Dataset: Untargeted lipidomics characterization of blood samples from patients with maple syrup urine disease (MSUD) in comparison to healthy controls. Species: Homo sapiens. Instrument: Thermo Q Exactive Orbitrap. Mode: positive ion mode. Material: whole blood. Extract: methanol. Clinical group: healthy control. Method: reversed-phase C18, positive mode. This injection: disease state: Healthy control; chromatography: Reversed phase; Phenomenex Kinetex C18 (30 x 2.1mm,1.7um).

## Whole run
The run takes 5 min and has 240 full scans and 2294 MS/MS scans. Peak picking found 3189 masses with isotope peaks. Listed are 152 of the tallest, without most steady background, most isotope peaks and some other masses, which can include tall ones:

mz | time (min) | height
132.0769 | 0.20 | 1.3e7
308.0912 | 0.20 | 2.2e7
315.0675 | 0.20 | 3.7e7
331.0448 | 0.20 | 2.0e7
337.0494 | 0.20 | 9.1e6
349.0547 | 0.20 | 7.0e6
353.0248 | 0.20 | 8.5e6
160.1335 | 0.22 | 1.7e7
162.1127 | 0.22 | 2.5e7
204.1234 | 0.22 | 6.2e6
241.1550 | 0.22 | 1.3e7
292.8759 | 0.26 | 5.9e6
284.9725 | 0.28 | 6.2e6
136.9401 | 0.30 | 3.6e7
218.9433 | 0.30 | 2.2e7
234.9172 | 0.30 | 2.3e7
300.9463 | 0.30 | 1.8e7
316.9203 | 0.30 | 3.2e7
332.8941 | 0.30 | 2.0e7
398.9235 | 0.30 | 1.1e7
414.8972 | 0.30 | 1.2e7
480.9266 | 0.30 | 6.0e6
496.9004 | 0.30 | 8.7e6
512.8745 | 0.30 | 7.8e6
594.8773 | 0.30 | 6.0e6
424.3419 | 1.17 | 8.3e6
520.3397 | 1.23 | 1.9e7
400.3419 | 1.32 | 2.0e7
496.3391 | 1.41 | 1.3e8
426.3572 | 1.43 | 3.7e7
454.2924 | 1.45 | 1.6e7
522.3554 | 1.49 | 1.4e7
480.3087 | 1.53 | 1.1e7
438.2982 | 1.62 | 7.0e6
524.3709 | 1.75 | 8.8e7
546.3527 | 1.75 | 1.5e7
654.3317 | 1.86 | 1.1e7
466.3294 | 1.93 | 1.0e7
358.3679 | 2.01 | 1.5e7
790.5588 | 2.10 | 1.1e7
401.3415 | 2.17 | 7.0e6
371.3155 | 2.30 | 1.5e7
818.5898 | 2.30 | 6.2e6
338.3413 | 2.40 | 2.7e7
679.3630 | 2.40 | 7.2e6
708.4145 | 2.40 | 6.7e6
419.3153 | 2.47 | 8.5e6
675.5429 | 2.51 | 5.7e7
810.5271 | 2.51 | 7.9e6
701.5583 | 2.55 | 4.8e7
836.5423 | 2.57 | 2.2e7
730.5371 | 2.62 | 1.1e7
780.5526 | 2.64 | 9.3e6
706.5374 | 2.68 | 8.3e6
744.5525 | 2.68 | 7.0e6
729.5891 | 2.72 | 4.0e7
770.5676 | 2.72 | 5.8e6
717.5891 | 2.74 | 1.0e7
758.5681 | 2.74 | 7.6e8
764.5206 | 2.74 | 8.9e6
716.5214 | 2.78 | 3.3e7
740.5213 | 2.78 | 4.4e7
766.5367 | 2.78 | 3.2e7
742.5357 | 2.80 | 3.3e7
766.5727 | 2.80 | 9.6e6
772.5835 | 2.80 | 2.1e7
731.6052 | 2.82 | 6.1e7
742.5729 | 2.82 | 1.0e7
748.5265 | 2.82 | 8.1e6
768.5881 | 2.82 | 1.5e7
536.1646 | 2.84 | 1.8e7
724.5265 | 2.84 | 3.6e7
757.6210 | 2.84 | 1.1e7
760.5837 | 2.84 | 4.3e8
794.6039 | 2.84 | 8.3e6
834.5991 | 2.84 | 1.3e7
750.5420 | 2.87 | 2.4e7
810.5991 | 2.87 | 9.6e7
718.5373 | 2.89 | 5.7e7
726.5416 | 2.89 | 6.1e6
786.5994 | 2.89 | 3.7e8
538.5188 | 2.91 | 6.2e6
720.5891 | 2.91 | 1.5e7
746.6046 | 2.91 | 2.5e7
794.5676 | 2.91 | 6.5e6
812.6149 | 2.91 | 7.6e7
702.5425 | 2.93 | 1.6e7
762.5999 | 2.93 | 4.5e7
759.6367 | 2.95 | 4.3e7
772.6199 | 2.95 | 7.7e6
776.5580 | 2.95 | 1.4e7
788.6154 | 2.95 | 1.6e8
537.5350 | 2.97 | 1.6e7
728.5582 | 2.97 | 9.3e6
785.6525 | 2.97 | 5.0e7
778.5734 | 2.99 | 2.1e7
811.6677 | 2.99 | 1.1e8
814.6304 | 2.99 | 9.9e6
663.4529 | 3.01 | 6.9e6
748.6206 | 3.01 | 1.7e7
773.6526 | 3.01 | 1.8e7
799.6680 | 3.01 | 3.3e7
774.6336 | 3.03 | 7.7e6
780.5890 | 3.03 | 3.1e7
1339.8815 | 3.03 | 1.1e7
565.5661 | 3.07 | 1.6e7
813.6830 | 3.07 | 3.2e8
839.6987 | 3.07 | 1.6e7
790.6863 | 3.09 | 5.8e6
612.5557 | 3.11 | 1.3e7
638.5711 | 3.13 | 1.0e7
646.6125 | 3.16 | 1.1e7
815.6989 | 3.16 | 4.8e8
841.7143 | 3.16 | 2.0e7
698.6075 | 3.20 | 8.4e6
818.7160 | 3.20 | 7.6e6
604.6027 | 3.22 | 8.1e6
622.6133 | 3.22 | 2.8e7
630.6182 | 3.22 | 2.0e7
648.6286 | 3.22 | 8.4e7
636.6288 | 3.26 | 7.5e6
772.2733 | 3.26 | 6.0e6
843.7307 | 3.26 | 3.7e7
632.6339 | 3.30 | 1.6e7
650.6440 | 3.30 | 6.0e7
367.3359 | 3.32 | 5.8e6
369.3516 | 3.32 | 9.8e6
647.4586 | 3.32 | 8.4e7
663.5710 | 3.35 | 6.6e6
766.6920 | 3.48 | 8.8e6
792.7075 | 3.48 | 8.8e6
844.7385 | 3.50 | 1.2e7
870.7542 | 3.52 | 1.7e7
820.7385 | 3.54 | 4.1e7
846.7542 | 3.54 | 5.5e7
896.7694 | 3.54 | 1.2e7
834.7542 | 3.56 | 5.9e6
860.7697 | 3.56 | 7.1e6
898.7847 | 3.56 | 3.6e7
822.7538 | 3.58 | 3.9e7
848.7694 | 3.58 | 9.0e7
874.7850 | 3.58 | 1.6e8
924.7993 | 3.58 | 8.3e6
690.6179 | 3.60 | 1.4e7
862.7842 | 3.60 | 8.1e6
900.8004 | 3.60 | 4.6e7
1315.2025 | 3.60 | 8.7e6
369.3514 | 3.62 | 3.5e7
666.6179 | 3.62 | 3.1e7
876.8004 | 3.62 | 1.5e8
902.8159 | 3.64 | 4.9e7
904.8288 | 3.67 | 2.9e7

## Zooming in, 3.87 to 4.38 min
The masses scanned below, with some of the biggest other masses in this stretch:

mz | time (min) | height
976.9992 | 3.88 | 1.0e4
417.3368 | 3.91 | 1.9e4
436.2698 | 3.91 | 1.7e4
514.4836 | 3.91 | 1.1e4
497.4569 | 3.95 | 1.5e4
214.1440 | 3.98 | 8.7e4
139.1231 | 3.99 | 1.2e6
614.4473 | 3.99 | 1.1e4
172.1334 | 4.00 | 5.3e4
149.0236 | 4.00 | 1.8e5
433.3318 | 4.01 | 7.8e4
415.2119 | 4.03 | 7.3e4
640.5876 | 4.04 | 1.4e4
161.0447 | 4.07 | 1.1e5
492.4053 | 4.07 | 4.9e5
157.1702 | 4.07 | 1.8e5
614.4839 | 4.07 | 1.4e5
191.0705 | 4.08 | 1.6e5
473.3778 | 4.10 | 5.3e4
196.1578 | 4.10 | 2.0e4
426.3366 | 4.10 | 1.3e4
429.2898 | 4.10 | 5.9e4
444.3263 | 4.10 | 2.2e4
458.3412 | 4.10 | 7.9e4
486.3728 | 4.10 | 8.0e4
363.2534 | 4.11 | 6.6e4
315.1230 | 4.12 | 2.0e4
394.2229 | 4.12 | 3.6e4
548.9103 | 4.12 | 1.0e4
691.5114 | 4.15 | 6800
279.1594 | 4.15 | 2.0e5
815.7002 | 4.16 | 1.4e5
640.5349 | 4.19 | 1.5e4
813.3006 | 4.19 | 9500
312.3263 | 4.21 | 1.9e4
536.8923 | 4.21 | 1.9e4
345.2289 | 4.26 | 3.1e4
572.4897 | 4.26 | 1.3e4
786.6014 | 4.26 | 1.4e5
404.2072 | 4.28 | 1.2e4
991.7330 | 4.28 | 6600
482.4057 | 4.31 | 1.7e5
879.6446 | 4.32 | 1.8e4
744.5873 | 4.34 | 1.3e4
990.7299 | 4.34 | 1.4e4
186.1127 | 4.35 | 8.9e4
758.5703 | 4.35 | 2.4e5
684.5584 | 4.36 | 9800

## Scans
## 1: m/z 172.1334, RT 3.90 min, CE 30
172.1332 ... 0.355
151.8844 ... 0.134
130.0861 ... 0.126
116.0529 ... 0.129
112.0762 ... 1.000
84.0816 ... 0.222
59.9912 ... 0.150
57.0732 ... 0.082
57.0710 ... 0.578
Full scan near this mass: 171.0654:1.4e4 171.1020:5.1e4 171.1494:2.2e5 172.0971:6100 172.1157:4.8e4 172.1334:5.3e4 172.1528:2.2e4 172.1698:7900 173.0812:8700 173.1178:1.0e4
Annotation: C9H18NO2+; most likely C9H17NO2 as [M+H]+. No structure assigned. Estimated probability 0.72. The spectrum may be mixed.
Peak formulas, by exact mass: 172.1332 = C9H18NO2+ (precursor); 130.0861 = C6H12NO2+ (loss of C3H6); 112.0762 = C6H10NO+ (loss of C3H8O); 84.0816 = C5H10N+ (loss of C4H8O2); 57.0710 = C4H9+

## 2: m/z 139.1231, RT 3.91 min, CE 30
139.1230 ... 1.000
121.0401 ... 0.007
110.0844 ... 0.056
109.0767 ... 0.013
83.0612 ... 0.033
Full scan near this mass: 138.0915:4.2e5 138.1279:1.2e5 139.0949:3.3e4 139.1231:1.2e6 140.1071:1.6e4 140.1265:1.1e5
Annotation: C8H15N2+; most likely C8H14N2 as [M+H]+. No structure assigned. Estimated probability 0.81.
Peak formulas, by exact mass: 139.1230 = C8H15N2+ (precursor); 109.0767 = C6H9N2+ (loss of C2H6); 83.0612 = C4H7N2+ (loss of C4H8)

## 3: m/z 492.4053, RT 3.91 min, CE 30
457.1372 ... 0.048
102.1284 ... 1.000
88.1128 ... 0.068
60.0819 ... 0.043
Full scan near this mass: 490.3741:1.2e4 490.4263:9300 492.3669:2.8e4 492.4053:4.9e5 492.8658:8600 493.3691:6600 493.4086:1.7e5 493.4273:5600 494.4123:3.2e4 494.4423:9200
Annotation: Ion formula probably C30H54NO4+. Estimated probability 0.65.
Peak formulas, by exact mass: 102.1284 = C6H16N+; 88.1128 = C5H14N+; 60.0819 = C3H10N+

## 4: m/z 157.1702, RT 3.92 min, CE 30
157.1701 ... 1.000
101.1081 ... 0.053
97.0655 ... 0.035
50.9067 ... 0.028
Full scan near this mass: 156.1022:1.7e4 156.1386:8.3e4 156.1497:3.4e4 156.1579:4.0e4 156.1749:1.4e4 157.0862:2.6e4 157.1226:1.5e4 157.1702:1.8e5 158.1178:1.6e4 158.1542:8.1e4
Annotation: Ion formula probably C9H21N2+. This scan alone may not settle the call.

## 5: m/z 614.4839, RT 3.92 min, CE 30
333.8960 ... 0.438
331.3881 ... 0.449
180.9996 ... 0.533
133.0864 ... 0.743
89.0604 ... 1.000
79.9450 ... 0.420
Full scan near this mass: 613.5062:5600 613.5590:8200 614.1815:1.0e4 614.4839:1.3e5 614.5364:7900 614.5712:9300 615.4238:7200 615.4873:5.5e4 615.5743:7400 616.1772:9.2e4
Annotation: C31H68NO10+; most likely C31H64O10 as [M+NH4]+. No structure assigned. Estimated probability 0.72.
Ranked candidates for C31H64O10 [M+NH4]+: CCCCCCCCCCCCCOCCOCCOCCOCCOCCOCCOCCOCCOCCO (0.28); other (0.72)
Peak formulas, by exact mass: 180.9996 = C4H5O8+; 133.0864 = C6H13O3+; 89.0604 = C4H9O2+

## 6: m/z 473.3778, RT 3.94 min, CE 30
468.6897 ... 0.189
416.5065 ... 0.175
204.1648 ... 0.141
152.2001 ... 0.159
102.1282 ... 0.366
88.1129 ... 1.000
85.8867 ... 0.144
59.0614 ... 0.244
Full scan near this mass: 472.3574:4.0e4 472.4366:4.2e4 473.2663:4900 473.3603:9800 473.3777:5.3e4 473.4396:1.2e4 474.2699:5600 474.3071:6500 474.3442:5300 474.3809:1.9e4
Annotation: Unassigned.

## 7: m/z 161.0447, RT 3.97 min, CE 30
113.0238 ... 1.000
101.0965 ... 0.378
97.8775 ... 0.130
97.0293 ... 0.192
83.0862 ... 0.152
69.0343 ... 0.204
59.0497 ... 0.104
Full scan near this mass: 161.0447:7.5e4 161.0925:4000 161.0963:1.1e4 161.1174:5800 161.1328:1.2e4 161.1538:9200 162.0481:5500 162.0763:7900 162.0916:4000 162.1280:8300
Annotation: Ion formula probably C6H9O5+. This scan alone may not settle the call. Estimated probability 0.87.
Ranked candidates for C6H8O5 [M+H]+: 2-(1,2-dihydroxyethyl)-4-hydroxy-2H-furan-5-one, O=C1OC(C(O)CO)C=C1O (0.10); 2-[(1S)-1,2-dihydroxyethyl]-3-hydroxy-2H-furan-5-one, O=C1C=C(O)C(C(O)CO)O1 (0.04); other (0.86)
Peak formulas, by exact mass: 113.0238 = C5H5O3+ (loss of CH4O2); 97.0293 = C5H5O2+ (loss of CH2O2 + H2O); 69.0343 = C4H5O+ (loss of C2H4O4); 59.0497 = C3H7O+

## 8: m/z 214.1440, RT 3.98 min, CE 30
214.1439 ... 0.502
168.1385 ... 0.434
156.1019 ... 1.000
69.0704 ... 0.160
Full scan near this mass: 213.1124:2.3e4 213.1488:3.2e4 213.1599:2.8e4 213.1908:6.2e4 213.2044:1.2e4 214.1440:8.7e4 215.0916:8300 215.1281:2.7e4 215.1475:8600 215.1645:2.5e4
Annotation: Ion formula probably C11H20NO3+. Estimated probability 0.77.
Peak formulas, by exact mass: 214.1439 = C11H20NO3+ (precursor); 168.1385 = C10H18NO+ (loss of CH2O2); 156.1019 = C8H14NO2+ (loss of C3H6O); 69.0704 = C5H9+

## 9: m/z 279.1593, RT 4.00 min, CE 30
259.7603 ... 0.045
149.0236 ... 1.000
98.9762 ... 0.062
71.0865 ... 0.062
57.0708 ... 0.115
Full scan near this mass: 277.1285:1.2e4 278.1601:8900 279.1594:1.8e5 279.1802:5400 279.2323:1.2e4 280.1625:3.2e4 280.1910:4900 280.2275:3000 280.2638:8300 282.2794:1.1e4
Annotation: C16H23O4+; most likely C16H22O4 as [M+H]+. No structure assigned. Estimated probability 0.97. Likely class: Benzene and substituted derivatives.
Peak formulas, by exact mass: 149.0236 = C8H5O3+; 71.0865 = C5H11+; 57.0708 = C4H9+

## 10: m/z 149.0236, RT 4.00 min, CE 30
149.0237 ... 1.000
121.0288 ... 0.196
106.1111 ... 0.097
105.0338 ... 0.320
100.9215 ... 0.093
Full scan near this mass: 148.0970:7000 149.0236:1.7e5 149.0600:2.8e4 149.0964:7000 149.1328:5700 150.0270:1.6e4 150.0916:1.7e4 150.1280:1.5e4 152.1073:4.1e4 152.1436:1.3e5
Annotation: Ion formula probably C8H5O3+. Possibly formed in the source. Estimated probability 0.88.
Peak formulas, by exact mass: 149.0237 = C8H5O3+ (precursor); 121.0288 = C7H5O2+ (loss of CO); 105.0338 = C7H5O+ (loss of CO2)

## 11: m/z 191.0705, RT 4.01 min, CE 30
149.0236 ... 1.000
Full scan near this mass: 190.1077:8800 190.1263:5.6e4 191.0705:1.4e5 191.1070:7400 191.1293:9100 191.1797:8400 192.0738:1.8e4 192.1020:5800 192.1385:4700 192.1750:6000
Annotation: Ion formula C11H11O3+; adduct and structure open. This scan alone may not settle the call. Estimated probability 0.97.
Ranked candidates for C11H12O4 [M+H-H2O]+: 2-propoxycarbonylbenzoic acid, CCCOC(=O)c1ccccc1C(=O)O (0.36); other (0.64)
Peak formulas, by exact mass: 149.0236 = C8H5O3+ (loss of C3H6)

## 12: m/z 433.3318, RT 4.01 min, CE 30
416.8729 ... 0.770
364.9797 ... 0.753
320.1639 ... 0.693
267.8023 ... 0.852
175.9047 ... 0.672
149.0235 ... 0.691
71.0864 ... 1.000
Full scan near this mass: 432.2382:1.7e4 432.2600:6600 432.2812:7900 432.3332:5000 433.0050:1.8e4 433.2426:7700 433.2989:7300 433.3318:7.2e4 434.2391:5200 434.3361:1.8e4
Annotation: Ion formula C27H45O4+; adduct and structure open. This scan alone may not settle the call. Some main peaks are unassigned, so the spectrum may be mixed.

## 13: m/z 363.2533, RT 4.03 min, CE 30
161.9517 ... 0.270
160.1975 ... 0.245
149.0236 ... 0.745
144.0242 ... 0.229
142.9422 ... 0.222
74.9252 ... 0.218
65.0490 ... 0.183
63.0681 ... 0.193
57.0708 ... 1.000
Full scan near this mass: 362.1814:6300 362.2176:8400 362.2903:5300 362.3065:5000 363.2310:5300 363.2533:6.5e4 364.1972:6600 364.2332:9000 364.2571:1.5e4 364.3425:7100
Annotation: Tentatively Diheptyl phthalate, CCCCCCCOC(=O)c1ccccc1C(=O)OCCCCCCC or a related isomer (C22H34O4, [M+H]+). Estimated probability 0.55. Likely class: Benzene and substituted derivatives.
Peak formulas, by exact mass: 149.0236 = C8H5O3+; 57.0708 = C4H9+

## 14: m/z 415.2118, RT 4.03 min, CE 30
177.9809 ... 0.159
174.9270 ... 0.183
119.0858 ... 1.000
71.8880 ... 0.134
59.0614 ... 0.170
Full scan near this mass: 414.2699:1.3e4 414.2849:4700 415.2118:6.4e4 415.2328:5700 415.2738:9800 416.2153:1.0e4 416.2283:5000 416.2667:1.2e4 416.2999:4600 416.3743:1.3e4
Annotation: Ion formula probably C24H31O6+. This scan alone may not settle the call. Estimated probability 0.75.
Ranked candidates: Schizandrin, COc1cc2c(c(OC)c1OC)-c1c(cc(OC)c(OC)c1OC)CC(C)(O)C(C)C2 as [M+H-H2O]+ (0.26); Dimethyldibenzylidene sorbitol, Cc1ccc(C2OC3COC(c4ccc(C)c(C)c4)OC3C(C(O)CO)O2)cc1C as [M+H]+ (0.08); CCc1ccc(C2OC3COC(c4ccc(CC)cc4)OC3C(C(O)CO)O2)cc1 as [M+H]+ (0.03); other (0.63)
Peak formulas, by exact mass: 119.0858 = C9H11+

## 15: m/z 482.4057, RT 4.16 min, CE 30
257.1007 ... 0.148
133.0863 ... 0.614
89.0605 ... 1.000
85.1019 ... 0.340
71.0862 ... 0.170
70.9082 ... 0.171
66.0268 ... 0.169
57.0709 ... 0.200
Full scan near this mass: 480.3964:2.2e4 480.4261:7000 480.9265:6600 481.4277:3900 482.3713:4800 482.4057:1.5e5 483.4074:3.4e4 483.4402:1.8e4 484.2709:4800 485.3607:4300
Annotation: C25H56NO7+; most likely C25H52O7 as [M+NH4]+. No structure assigned. Estimated probability 0.94. Likely class: Organooxygen compounds.
Peak formulas, by exact mass: 85.1019 = C6H13+; 71.0862 = C5H11+; 57.0709 = C4H9+

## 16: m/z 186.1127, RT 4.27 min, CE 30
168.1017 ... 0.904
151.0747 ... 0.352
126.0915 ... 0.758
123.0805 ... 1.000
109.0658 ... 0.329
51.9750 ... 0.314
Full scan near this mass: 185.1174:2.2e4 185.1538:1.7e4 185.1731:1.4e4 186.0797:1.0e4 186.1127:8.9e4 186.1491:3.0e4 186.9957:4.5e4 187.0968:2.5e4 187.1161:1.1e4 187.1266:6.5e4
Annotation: Ion formula C9H16NO3+; adduct and structure open. Estimated probability 0.99.
Peak formulas, by exact mass: 126.0915 = C7H12NO+ (loss of C2H4O2); 123.0805 = C8H11O+ (loss of CH5NO2); 109.0658 = C7H9O+ (loss of C2H7NO2)

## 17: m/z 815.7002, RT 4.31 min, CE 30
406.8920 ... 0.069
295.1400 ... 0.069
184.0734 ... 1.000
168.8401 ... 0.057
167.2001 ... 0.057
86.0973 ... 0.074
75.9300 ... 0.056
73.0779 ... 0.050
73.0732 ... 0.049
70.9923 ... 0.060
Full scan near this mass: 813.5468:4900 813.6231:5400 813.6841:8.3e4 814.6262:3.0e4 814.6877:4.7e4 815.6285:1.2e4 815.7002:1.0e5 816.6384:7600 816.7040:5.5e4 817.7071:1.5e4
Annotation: SM 42:1;O2, C47H95N2O6P, [M+H]+; sphingomyelin by its class-specific fragments.
Peak formulas, by exact mass: 86.0973 = C5H12N+

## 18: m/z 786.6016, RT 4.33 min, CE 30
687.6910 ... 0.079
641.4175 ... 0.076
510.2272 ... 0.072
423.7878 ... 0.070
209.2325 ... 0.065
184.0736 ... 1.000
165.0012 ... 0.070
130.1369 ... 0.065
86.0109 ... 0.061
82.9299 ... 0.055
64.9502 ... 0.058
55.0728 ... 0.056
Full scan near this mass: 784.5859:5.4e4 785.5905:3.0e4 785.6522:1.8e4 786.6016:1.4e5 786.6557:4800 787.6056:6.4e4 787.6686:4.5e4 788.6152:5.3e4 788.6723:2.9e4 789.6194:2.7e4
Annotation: Fragments are those of a phosphatidylcholine. Mass fits PC 36:2, C44H84NO8P, as [M+H]+.
Peak formulas, by exact mass: 184.0736 = C5H15NO4P+

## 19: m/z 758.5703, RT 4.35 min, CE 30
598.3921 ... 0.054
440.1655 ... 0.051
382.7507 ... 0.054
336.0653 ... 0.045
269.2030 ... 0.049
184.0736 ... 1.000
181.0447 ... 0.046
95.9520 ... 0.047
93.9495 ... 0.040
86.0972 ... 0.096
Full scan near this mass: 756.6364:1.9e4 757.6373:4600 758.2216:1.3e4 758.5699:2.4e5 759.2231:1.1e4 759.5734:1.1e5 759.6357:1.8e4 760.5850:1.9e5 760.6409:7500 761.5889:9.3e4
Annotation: Level 3: PC 34:2 | C42H80NO8P | [M+H]+. Only the total of carbons and double bonds is known.
Peak formulas, by exact mass: 184.0736 = C5H15NO4P+; 86.0972 = C5H12N+

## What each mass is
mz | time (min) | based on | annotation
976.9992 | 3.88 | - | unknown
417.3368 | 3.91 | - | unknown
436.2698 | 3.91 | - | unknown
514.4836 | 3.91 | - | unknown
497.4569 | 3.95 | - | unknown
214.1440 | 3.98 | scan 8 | tentatively C11H20NO3+
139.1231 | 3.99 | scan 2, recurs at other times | probably C8H14N2 [M+H]+ (perhaps background, or a peak's tail)
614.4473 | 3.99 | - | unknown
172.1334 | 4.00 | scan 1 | probably C9H17NO2 [M+H]+ (the spectrum may be mixed)
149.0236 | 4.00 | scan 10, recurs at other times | tentatively C8H5O3+ (perhaps background, or a peak's tail)
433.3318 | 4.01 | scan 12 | probably C27H45O4+ (the spectrum may be mixed)
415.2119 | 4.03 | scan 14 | tentatively C24H31O6+
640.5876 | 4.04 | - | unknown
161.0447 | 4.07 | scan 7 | tentatively C6H9O5+
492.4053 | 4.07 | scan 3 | tentatively C30H54NO4+
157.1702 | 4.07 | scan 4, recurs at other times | tentatively C9H21N2+ (perhaps background, or a peak's tail)
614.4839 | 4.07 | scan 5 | probably C31H64O10 [M+NH4]+
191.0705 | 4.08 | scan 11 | probably C11H11O3+
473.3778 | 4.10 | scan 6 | unknown
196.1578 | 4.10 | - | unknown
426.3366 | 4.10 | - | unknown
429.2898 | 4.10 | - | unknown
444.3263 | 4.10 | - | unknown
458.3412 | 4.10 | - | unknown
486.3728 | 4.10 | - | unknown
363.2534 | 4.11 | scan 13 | tentatively Diheptyl phthalate or an isomer, C22H34O4 [M+H]+, usually a lab contaminant
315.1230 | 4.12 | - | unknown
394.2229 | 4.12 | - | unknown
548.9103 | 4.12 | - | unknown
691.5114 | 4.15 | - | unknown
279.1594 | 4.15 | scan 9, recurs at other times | probably C16H22O4 [M+H]+ (perhaps background, or a peak's tail)
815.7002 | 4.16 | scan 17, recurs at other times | SM 42:1;O2, C47H95N2O6P [M+H]+ (perhaps background, or a peak's tail)
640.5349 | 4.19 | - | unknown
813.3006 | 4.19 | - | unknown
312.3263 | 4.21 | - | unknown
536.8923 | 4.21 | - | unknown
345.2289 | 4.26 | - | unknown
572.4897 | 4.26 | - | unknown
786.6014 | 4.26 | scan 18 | PC 36:2, C44H84NO8P [M+H]+
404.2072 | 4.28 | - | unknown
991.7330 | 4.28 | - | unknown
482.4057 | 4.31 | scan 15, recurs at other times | probably C25H52O7 [M+NH4]+ (perhaps background, or a peak's tail)
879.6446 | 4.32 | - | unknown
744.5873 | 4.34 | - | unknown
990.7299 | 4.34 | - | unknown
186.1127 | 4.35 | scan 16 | C9H16NO3+
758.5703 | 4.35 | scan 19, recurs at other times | PC 34:2, C42H80NO8P [M+H]+ (perhaps background, or a peak's tail)
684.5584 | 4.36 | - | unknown